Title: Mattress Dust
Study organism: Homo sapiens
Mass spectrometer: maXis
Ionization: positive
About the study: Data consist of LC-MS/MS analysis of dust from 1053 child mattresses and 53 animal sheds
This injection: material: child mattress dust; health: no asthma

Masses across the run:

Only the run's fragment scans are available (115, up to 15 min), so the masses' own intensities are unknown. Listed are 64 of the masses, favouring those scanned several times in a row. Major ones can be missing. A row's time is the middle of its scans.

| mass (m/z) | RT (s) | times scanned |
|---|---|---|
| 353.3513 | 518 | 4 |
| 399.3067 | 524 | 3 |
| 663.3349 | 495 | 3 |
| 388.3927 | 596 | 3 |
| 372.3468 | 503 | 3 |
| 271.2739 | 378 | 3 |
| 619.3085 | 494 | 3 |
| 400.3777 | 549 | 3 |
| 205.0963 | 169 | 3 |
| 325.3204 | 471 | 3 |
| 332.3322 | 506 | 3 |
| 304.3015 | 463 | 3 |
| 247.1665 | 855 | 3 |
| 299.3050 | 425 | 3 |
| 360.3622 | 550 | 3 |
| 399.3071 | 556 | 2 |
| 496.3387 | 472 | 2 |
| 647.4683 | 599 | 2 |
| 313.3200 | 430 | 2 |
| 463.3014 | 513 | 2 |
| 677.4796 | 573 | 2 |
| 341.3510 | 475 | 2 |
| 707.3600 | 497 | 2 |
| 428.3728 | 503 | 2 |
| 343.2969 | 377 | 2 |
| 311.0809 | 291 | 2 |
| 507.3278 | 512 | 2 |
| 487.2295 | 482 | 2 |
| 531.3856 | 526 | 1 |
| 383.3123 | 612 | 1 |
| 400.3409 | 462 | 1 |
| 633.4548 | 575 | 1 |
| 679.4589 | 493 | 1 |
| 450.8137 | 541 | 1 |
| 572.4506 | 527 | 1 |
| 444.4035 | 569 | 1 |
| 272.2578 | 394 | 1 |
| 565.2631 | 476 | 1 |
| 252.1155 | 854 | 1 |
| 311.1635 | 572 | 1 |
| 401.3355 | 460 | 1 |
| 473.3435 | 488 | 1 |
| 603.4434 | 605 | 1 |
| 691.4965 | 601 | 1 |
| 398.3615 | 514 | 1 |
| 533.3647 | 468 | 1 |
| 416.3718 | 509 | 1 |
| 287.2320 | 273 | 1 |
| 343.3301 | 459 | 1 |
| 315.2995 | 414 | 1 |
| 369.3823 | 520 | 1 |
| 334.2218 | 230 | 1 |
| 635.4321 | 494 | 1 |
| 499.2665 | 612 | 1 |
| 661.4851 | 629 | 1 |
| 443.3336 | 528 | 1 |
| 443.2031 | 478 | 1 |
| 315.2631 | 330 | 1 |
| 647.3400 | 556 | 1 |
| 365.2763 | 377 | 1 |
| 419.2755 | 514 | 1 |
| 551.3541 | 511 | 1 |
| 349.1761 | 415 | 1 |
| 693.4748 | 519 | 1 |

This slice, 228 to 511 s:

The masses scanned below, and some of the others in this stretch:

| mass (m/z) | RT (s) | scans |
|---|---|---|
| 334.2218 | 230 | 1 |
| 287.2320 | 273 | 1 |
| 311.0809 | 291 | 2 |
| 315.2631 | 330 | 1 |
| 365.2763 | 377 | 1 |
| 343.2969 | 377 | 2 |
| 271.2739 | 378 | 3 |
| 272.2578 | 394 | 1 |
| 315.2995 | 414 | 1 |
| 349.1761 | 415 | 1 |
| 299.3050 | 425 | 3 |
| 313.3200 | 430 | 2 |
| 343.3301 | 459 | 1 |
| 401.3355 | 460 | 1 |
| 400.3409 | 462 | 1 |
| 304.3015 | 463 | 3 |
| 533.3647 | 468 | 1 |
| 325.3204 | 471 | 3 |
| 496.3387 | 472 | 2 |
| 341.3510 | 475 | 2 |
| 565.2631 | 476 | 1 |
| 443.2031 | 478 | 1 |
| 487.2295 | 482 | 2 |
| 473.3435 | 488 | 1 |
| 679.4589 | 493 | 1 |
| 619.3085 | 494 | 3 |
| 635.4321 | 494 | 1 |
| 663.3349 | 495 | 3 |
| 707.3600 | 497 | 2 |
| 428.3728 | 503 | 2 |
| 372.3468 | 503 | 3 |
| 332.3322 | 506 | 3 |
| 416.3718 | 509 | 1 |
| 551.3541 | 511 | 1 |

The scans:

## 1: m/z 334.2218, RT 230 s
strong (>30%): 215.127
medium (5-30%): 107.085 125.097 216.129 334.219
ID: Ranked ion formulas (unconfirmed): C16H32NO6+ 0.63. Under C16H32NO6+: fragment formulas: 215.127 C11H19O4+, 125.097 C8H13O+, 107.085 C8H11+.

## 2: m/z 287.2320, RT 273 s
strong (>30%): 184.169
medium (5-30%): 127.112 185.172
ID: Likely carboxymethyl-dimethyl-[3-(octanoylamino)propyl]azanium, CCCCCCCC(=O)NCCC[N+](C)(C)CC(=O)[O-] (C15H30N2O3, [M+H]+). (p = 0.82).
Structure candidates for C15H30N2O3 [M+H]+, most likely first:
carboxymethyl-dimethyl-[3-(octanoylamino)propyl]azanium, CCCCCCCC(=O)NCCC[N+](C)(C)CC(=O)[O-]: 82%
none of these: 18%
Fragment ions:
127.112 C8H15O+ (loss of C7H16N2O2)
184.169 C11H22NO+ (loss of C4H9NO2)

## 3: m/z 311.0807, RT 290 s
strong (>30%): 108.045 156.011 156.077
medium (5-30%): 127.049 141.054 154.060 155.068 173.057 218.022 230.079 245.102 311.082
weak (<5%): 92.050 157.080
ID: Likely Sulfadimethoxine, COc1cc(NS(=O)(=O)c2ccc(N)cc2)nc(OC)n1 (C12H14N4O4S, [M+H]+). (p = 0.78). Class: Benzene and substituted derivatives.
Structure candidates for C12H14N4O4S [M+H]+, most likely first:
Sulfadimethoxine, COc1cc(NS(=O)(=O)c2ccc(N)cc2)nc(OC)n1: 78%
sulphamoprine, COc1cc(OC)nc(NS(=O)(=O)c2ccc(N)cc2)n1: 9%
Sulfadoxine, COc1ncnc(NS(=O)(=O)c2ccc(N)cc2)c1OC: 5%
none of these: 8%
Fragment ions:
92.050 C6H6N+
108.045 C6H6NO+
127.049 C5H7N2O2+ (loss of C7H8N2O2S)
141.054 C7H9O3+ (loss of C5H6N4OS)
154.060 C6H8N3O2+ (loss of C6H7NO2S)
156.011 C6H6NO2S+ (loss of C6H9N3O2)
156.077 C6H10N3O2+ (loss of C6H5NO2S)
173.057 C6H9N2O4+ (loss of C6H6N2S)
245.102 C12H13N4O2+ (loss of H2O2S)
311.082 precursor

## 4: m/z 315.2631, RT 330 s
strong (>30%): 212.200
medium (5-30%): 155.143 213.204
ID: [M+H]+ of C17H34N2O3; best candidate, uncertain: 2-[3-(decanoylamino)propyl-dimethylazaniumyl]acetate, CCCCCCCCCC(=O)NCCC[N+](C)(C)CC(=O)[O-]. (p = 0.54).
Structure candidates for C17H34N2O3 [M+H]+, most likely first:
2-[3-(decanoylamino)propyl-dimethylazaniumyl]acetate, CCCCCCCCCC(=O)NCCC[N+](C)(C)CC(=O)[O-]: 54%
none of these: 46%
Fragment ions:
155.143 C10H19O+ (loss of C7H16N2O2)
212.200 C13H26NO+ (loss of C4H9NO2)

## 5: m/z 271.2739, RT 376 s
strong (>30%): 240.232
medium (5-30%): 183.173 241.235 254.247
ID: Tentatively N-[3-(methylamino)propyl]dodecanamide, CCCCCCCCCCCC(=O)NCCCNC or a related isomer (C16H34N2O, [M+H]+). (p = 0.65).
Fragment ions:
183.173 C12H23O+ (loss of C4H12N2)
240.232 C15H30NO+ (loss of CH5N)
254.247 C16H32NO+ (loss of NH3)

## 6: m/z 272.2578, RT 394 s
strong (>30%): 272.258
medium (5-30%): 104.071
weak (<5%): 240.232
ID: C16H34NO2+; most likely C16H33NO2 as [M+H]+. No structure assigned. This scan alone may not settle the call. (p = 0.72).
Structure candidates for C16H33NO2 [M+H]+, most likely first:
2-(Dodecyldimethylammonio)acetate, CCCCCCCCCCCC[N+](C)(C)CC(=O)[O-]: 35%
none of these: 65%
Fragment ions:
104.071 C4H10NO2+ (loss of C12H24)
240.232 C15H30NO+ (loss of CH4O)
272.258 precursor

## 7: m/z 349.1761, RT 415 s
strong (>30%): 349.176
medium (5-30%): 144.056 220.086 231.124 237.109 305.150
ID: [M+H]+ of C19H20N6O; best candidate, uncertain: c1ccc(Nc2nc(Nc3ccccc3)nc(N3CCOCC3)n2)cc1. (p = 0.66). Class: Triazines.
Structure candidates for C19H20N6O [M+H]+, most likely first:
c1ccc(Nc2nc(Nc3ccccc3)nc(N3CCOCC3)n2)cc1: 66%
Nc1nc(N2CCOCC2)nc(N(c2ccccc2)c2ccccc2)n1: 3%
none of these: 31%
Fragment ions:
144.056 C8H6N3+
220.086 C14H10N3+ (loss of C5H11N3O)
231.124 C12H15N4O+ (loss of C7H6N2)
305.150 C17H17N6+ (loss of C2H4O)
349.176 precursor

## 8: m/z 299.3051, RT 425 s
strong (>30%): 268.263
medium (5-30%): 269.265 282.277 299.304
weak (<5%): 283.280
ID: Tentatively N-[3-(methylamino)propyl]tetradecanamide, CCCCCCCCCCCCCC(=O)NCCCNC or a related isomer (C18H38N2O, [M+H]+). (p = 0.50).
Fragment ions:
268.263 C17H34NO+ (loss of CH5N)
282.277 C18H36NO+ (loss of NH3)
299.304 precursor

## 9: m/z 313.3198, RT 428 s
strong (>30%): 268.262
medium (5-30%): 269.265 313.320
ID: Likely N-[3-(dimethylamino)propyl]tetradecanamide, CCCCCCCCCCCCCC(=O)NCCCN(C)C or a close isomer (C19H40N2O, [M+H]+). (p = 0.81). Class: Fatty Acyls.
Fragment ions:
268.262 C17H34NO+ (loss of C2H7N)
313.320 precursor

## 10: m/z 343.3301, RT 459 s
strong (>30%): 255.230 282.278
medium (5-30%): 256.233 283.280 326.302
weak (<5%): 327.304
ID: C20H43N2O2+; most likely C20H42N2O2 as [M+H]+. No structure assigned. (p = 0.97).
Fragment ions:
255.230 C16H31O2+ (loss of C4H12N2)
282.278 C18H36NO+ (loss of C2H7NO)
326.302 C20H40NO2+ (loss of NH3)

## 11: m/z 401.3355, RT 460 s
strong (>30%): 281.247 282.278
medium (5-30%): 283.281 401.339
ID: Tentatively CCCCCCCCCCCCCCCC(=O)NCCN(CCO)CC(=O)O or a related isomer (C22H44N2O4, [M+H]+). (p = 0.62). Class: Carboxylic acids and derivatives.
Fragment ions:
281.247 C18H33O2+ (loss of C4H12N2O2)
282.278 C18H36NO+ (loss of C4H9NO3)
401.339 precursor

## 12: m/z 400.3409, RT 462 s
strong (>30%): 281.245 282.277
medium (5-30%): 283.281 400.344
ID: C23H46NO4+; most likely C23H46NO4 as [M]+. No structure assigned. (p = 0.89).
Structure candidates for C23H46NO4 [M]+, most likely first:
CCCCCCC=CCCCCCCCC(=O)OCC[N+](C)(CCO)CCO: 25%
2-[(3S)-3-acetyloxyhexadecanoyl]oxyethyl-trimethylazanium, CCCCCCCCCCCCCC(CC(=O)OCC[N+](C)(C)C)OC(C)=O: 9%
none of these: 66%
Fragment ions:
281.245 C18H33O2+ (loss of C5H13NO2)
282.277 C18H36NO+ (loss of C5H10O3)
400.344 precursor

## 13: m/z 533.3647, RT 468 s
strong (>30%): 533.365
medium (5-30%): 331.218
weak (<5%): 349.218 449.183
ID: Composition C26H54NaO9+; not identified further. Another ion of the same compound would help confirm this.

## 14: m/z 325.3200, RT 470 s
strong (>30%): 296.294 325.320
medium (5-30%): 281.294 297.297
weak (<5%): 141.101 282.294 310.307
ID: C20H41N2O+; most likely C20H40N2O as [M+H]+. No structure assigned. (p = 0.83).
Structure candidates for C20H40N2O [M+H]+, most likely first:
2-(2-pentadecyl-4,5-dihydroimidazol-1-yl)ethanol, CCCCCCCCCCCCCCCC1=NCCN1CCO: 44%
none of these: 56%
Fragment ions:
141.101 C7H13N2O+ (loss of C13H28)
281.294 C18H37N2+ (loss of C2H4O)
296.294 C19H38NO+ (loss of CH3N)
325.320 precursor

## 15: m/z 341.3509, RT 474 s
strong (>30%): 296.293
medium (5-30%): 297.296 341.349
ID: Likely N-[3-(dimethylamino)propyl]hexadecanamide, CCCCCCCCCCCCCCCC(=O)NCCCN(C)C or a close isomer (C21H44N2O, [M+H]+). (p = 0.71). Class: Fatty Acyls.
Fragment ions:
296.293 C19H38NO+ (loss of C2H7N)
341.349 precursor

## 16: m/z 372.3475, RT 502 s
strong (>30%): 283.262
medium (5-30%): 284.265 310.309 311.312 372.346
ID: C22H46NO3+; most likely C22H45NO3 as [M+H]+. No structure assigned. (p = 0.82).
Structure candidates for C22H46NO3 [M]+, most likely first:
2-hexadecanoyloxyethyl-(2-hydroxyethyl)-dimethylazanium, CCCCCCCCCCCCCCCC(=O)OCC[N+](C)(C)CCO: 11%
none of these: 89%
Fragment ions:
283.262 C18H35O2+ (loss of C4H11NO)
310.309 C20H40NO+ (loss of C2H6O2)
372.346 precursor

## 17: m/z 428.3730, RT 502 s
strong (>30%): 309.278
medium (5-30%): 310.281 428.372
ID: Tentatively CCCCCCCCC=CCCCCCCCC(=O)OCC[N+](C)(CCO)CCO or a related isomer (C25H50NO4, [M]+). (p = 0.59).
Fragment ions:
309.278 C20H37O2+ (loss of C5H13NO2)
428.372 precursor

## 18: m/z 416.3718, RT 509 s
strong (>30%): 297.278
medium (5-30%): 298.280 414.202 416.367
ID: Composition C24H50NO4+; not identified further. This scan alone may not settle the call. (p = 0.97).
Fragment ions:
297.278 C19H37O2+ (loss of C5H13NO2)

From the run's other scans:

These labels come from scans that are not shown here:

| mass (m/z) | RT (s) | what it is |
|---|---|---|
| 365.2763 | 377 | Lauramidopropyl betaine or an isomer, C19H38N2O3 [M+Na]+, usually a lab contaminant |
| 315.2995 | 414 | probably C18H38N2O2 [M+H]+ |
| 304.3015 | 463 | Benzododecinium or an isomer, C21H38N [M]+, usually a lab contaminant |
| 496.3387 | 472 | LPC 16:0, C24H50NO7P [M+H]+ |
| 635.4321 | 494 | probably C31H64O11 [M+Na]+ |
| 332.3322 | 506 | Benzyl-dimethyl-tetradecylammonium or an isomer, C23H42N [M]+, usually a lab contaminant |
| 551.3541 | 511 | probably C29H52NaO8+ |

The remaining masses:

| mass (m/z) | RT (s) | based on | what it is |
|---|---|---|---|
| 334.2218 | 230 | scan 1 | unassigned |
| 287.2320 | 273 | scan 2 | likely carboxymethyl-dimethyl-[3-(octanoylamino)propyl]azanium, C15H30N2O3 [M+H]+, usually a lab contaminant |
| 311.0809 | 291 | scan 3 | likely Sulfadimethoxine, C12H14N4O4S [M+H]+, often an added standard |
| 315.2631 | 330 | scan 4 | tentatively 2-[3-(decanoylamino)propyl-dimethylazaniumyl]acetate, C17H34N2O3 [M+H]+, usually a lab contaminant |
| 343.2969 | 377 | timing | probably [M+H]+ of the molecule that gives 365.2763 (Lauramidopropyl betaine or an isomer), usually a lab contaminant |
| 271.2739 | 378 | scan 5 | tentatively N-[3-(methylamino)propyl]dodecanamide or an isomer, C16H34N2O [M+H]+, usually a lab contaminant |
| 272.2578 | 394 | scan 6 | probably C16H33NO2 [M+H]+ |
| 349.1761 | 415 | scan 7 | tentatively c1ccc(Nc2nc(Nc3ccccc3)nc(N3CCOCC3)n2)cc1, C19H20N6O [M+H]+, usually a lab contaminant |
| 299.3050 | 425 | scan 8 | tentatively N-[3-(methylamino)propyl]tetradecanamide or an isomer, C18H38N2O [M+H]+, usually a lab contaminant |
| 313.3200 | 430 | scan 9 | likely N-[3-(dimethylamino)propyl]tetradecanamide or an isomer, C19H40N2O [M+H]+, usually a lab contaminant |
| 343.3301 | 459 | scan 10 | probably C20H42N2O2 [M+H]+ |
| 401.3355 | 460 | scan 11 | tentatively CCCCCCCCCCCCCCCC(=O)NCCN(CCO)CC(=O)O or an isomer, C22H44N2O4 [M+H]+, usually a lab contaminant |
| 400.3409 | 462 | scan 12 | probably C23H46NO4 [M]+ |
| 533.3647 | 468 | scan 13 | probably C26H54NaO9+ |
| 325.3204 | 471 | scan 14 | probably C20H40N2O [M+H]+ |
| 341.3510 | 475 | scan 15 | likely N-[3-(dimethylamino)propyl]hexadecanamide or an isomer, C21H44N2O [M+H]+, usually a lab contaminant |
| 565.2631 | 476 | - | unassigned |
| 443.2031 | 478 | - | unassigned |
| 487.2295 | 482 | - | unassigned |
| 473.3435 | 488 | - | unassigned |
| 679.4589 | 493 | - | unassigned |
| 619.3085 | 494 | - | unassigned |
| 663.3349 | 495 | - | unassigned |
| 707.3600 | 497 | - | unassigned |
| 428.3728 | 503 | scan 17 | tentatively CCCCCCCCC=CCCCCCCCC(=O)OCC[N+](C)(CCO)CCO or an isomer, C25H50NO4 [M]+, usually a lab contaminant |
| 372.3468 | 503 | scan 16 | probably C22H45NO3 [M+H]+ |
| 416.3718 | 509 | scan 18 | probably C24H50NO4+ |

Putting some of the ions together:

- At 377 s, 2 masses probably come from one molecule, Lauramidopropyl betaine or an isomer (C19H38N2O3), usually a lab contaminant: 365.2763 [M+Na]+ and 343.2969 [M+H]+.